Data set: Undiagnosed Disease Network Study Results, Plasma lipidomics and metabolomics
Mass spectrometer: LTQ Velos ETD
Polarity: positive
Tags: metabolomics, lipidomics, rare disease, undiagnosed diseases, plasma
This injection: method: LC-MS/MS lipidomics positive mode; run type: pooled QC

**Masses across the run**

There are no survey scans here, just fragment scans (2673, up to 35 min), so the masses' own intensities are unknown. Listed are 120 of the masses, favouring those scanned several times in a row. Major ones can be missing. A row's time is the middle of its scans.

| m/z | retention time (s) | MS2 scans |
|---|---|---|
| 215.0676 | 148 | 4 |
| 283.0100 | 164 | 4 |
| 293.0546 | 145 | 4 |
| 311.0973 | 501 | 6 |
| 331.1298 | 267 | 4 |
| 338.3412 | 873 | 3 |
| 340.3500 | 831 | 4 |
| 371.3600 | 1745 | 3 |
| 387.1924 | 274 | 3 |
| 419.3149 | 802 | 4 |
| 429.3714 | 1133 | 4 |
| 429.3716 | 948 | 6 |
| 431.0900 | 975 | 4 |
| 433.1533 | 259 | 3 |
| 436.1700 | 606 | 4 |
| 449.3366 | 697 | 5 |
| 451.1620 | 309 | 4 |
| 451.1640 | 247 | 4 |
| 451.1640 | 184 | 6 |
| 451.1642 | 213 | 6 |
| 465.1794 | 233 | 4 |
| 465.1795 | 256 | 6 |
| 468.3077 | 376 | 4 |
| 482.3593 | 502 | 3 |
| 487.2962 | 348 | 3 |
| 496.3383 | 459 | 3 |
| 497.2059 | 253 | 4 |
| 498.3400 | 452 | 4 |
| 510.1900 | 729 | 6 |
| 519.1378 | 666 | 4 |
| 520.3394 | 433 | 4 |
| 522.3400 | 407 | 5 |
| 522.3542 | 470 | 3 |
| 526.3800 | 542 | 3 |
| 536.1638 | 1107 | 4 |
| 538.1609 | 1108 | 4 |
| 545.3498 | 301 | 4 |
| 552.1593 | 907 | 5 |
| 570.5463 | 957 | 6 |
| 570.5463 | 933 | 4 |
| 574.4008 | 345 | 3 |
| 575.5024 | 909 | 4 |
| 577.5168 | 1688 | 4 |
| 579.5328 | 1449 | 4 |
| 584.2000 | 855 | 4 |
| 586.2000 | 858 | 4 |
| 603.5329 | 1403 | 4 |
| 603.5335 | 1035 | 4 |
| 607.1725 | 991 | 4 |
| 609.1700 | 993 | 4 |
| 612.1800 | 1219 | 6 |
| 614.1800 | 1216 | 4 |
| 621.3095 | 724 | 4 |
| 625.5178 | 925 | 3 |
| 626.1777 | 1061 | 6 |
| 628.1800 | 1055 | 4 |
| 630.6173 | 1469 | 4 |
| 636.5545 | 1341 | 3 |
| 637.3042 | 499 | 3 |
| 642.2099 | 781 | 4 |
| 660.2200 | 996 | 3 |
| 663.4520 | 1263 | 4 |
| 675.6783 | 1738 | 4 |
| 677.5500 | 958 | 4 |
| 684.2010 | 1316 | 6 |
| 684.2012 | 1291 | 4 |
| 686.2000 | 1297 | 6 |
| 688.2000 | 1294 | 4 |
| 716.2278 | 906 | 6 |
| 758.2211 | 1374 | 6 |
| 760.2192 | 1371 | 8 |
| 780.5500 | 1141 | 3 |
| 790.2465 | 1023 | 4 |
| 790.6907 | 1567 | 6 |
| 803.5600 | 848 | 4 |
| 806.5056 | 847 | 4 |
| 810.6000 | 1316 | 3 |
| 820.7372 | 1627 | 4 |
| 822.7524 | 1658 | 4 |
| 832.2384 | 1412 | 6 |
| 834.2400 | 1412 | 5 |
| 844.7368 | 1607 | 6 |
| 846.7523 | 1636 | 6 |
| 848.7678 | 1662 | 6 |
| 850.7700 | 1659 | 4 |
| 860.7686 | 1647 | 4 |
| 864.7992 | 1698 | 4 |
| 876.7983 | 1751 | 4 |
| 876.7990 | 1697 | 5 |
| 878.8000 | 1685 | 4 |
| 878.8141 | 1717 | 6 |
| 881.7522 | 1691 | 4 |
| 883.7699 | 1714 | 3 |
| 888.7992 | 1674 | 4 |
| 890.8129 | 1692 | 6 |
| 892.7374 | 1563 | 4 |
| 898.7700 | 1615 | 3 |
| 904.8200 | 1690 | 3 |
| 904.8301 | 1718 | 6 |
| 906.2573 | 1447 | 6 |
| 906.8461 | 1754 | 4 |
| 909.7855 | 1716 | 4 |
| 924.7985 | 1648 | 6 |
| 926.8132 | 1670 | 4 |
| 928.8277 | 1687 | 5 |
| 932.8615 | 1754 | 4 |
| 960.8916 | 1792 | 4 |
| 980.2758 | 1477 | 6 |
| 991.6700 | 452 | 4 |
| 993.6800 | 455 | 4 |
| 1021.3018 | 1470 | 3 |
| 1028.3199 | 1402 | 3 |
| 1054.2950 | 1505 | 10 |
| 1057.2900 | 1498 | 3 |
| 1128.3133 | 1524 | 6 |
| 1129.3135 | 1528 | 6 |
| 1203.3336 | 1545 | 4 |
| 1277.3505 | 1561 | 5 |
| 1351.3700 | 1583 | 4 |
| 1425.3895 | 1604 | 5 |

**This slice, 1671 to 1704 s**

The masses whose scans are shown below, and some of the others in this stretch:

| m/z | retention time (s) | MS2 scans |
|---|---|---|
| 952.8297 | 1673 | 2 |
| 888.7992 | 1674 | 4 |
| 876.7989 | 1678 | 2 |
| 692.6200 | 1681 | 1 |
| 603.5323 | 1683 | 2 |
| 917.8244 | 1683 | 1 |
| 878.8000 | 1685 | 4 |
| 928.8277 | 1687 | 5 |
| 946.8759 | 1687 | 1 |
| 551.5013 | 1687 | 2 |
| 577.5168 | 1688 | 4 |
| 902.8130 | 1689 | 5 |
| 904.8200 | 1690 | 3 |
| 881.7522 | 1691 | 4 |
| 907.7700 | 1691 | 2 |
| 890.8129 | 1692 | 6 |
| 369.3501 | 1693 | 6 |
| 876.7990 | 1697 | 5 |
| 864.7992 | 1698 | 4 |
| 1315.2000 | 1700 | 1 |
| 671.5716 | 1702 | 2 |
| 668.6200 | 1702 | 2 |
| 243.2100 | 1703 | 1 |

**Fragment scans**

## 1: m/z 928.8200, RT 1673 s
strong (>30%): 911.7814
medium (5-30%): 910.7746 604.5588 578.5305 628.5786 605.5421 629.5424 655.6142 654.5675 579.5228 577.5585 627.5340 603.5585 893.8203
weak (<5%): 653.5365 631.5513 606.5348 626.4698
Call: Composition C59H108NO6+; not identified further. The selected precursor is its M+2 isotope peak.

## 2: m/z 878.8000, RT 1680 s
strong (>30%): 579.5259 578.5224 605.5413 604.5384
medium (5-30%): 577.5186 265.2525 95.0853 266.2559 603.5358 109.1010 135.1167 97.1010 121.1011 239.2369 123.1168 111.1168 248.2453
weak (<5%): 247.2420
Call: Low-mass fragments fit 135.1167 C10H15+, 123.1168 C9H15+, 121.1011 C9H13+, 111.1168 C8H15+, 109.1010 C8H13+, 97.1010 C7H13+, 95.0853 C7H11+. No confident formula. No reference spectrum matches.

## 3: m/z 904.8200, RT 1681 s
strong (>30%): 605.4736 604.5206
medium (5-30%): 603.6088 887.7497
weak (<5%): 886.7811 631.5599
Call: Composition C57H108NO6+; not identified further. The selected precursor is its M+2 isotope peak.

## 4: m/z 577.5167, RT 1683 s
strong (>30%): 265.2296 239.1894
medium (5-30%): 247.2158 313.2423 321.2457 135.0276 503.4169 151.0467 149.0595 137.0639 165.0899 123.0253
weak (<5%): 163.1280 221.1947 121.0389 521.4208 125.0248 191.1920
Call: Composition C37H69O4+; not identified further. A better scan would help confirm this. Some main peaks are unassigned, so the spectrum may be mixed.

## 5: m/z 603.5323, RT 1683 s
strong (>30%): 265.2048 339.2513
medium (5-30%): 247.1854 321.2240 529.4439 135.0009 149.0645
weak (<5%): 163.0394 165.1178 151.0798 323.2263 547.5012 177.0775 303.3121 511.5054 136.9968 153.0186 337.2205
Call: Composition C39H71O4+; not identified further. A better scan would help confirm this. Some main peaks are unassigned, so the spectrum may be mixed.

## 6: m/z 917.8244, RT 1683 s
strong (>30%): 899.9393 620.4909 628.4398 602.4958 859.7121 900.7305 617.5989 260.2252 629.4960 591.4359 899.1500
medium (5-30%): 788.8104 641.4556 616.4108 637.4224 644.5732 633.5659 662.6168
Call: Best ion formula, uncertain: C57H109N2O6+. Another ion of the same compound would help confirm this. Some main peaks are unassigned, so the spectrum may be mixed.

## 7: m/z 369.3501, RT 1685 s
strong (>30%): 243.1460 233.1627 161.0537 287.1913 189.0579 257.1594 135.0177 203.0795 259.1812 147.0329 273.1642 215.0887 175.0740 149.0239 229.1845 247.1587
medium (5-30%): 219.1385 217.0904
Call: Composition C27H45+; not identified further. A better scan would help confirm this. Some main peaks are unassigned, so the spectrum may be mixed.

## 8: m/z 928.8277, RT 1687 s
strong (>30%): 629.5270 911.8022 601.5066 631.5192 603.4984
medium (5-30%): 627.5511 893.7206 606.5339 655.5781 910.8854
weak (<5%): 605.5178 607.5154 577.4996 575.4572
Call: Composition C59H110NO6+; not identified further. Likely class: Glycerolipids. A better scan would help confirm this.
Fragment ions: 911.8022 = C59H107O6+; 603.4984 = C38H67O5+; 601.5066 = C38H67NO4+•

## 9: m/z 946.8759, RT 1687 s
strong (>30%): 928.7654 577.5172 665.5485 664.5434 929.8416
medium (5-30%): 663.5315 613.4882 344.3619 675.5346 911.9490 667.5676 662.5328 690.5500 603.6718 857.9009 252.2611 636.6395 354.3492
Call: Best ion formula, uncertain: C60H116NO6+. Some main peaks are unassigned, so the spectrum may be mixed.

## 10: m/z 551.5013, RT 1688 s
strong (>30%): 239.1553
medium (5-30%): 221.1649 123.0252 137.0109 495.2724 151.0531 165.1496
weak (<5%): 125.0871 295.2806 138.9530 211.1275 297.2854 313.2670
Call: Composition C35H67O4+; not identified further. A better scan would help confirm this. Some main peaks are unassigned, so the spectrum may be mixed.

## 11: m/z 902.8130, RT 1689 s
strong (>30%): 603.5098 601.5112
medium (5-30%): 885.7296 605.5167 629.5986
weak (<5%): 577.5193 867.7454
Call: Best ion formula, uncertain: C57H108NO6+. Some main peaks are unassigned, so the spectrum may be mixed.

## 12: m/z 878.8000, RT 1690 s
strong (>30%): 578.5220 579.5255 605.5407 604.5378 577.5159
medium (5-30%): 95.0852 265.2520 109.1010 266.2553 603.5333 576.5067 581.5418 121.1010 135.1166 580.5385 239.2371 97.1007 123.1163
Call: Low-mass fragments fit 135.1166 C10H15+, 123.1163 C9H15+, 121.1010 C9H13+, 109.1010 C8H13+, 97.1007 C7H13+, 95.0852 C7H11+. No confident formula. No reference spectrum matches.

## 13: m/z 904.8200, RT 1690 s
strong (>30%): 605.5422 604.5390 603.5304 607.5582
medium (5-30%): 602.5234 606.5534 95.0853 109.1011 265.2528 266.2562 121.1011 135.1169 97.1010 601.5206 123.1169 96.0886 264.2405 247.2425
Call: Best ion formula, uncertain: C57H108NO6+. The selected precursor is its M+2 isotope peak.

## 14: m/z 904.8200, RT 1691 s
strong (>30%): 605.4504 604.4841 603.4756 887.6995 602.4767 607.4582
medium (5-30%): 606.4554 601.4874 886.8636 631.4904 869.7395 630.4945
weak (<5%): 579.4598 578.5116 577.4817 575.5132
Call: Best ion formula, uncertain: C57H108NO6+. The selected precursor is its M+2 isotope peak.

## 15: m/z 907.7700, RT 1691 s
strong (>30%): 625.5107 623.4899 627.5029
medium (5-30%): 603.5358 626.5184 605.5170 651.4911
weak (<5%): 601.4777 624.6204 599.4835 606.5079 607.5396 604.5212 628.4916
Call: Best ion formula, uncertain: C57H104NaO6+. A better scan would help confirm this.

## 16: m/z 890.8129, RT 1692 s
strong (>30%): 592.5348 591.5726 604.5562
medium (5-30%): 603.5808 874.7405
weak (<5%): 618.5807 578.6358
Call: Best ion formula, uncertain: C56H108NO6+.

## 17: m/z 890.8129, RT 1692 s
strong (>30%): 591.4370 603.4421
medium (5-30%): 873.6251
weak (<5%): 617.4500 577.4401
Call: Composition C56H108NO6+; not identified further. A better scan would help confirm this. Some main peaks are unassigned, so the spectrum may be mixed.

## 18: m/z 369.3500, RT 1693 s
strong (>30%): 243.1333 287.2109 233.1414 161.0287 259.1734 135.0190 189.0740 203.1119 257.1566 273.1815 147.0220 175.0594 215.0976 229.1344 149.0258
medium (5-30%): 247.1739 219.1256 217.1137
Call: Composition C27H45+; not identified further. A better scan would help confirm this. Some main peaks are unassigned, so the spectrum may be mixed.

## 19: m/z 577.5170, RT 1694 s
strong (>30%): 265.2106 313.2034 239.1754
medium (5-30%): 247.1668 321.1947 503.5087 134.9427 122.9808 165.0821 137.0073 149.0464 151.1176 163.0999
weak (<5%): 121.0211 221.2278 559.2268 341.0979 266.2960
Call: Best ion formula, uncertain: C37H69O4+. A better scan would help confirm this. Some main peaks are unassigned, so the spectrum may be mixed.

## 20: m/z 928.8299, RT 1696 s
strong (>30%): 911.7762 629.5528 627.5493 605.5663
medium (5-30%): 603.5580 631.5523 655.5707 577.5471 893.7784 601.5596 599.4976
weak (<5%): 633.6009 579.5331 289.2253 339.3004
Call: Composition C59H110NO6+; not identified further.

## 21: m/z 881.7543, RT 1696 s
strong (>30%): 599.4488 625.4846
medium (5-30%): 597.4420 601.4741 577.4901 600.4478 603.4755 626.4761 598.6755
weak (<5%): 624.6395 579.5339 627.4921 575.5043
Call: Composition C55H102NaO6+; not identified further. A better scan would help confirm this.

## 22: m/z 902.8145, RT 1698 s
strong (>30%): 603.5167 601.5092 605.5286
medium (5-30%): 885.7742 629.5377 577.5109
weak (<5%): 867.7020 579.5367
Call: Composition C57H108NO6+; not identified further. A better scan would help confirm this.

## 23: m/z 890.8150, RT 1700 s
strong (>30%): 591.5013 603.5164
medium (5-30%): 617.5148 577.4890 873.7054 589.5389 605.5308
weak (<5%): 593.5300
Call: Composition C56H108NO6+; not identified further. A better scan would help confirm this.

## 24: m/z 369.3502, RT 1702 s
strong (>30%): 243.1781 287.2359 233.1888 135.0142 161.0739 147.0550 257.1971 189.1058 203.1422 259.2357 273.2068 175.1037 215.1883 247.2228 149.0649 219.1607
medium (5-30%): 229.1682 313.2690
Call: Composition C27H45+; not identified further. A better scan would help confirm this. Some main peaks are unassigned, so the spectrum may be mixed.

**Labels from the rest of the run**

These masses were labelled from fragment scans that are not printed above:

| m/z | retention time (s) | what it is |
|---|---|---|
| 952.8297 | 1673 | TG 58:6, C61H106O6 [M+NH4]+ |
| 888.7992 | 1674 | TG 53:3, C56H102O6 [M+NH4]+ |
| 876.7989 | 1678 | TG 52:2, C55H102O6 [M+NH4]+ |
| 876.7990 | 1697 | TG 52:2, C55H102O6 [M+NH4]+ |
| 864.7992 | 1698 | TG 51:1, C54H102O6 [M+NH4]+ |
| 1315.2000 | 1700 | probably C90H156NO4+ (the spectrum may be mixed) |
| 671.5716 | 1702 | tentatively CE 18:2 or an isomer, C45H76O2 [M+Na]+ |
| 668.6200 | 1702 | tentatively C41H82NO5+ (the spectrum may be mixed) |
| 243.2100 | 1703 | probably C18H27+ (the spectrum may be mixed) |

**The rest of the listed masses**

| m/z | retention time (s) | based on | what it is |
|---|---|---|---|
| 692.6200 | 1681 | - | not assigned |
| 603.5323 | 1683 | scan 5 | probably C39H71O4+ (the spectrum may be mixed) |
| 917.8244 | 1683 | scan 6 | tentatively C57H109N2O6+ (the spectrum may be mixed) |
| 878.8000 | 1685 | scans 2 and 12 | not assigned |
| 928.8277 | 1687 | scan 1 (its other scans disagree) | perhaps an isotope peak of C59H108NO6+ |
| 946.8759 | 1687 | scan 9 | tentatively C60H116NO6+ (the spectrum may be mixed) |
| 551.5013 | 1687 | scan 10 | probably C35H67O4+ (the spectrum may be mixed) |
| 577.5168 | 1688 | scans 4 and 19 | probably C37H69O4+ (the spectrum may be mixed) |
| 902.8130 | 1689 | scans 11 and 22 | tentatively C57H108NO6+ (the spectrum may be mixed) |
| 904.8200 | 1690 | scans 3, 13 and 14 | perhaps an isotope peak of C57H108NO6+ |
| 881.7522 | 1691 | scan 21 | probably C55H102NaO6+ |
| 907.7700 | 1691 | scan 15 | tentatively C57H104NaO6+ |
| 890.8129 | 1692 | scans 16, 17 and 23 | tentatively C56H108NO6+ |
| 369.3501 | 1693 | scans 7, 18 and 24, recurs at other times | probably C27H45+ (the spectrum may be mixed) (perhaps background, or a peak's tail) |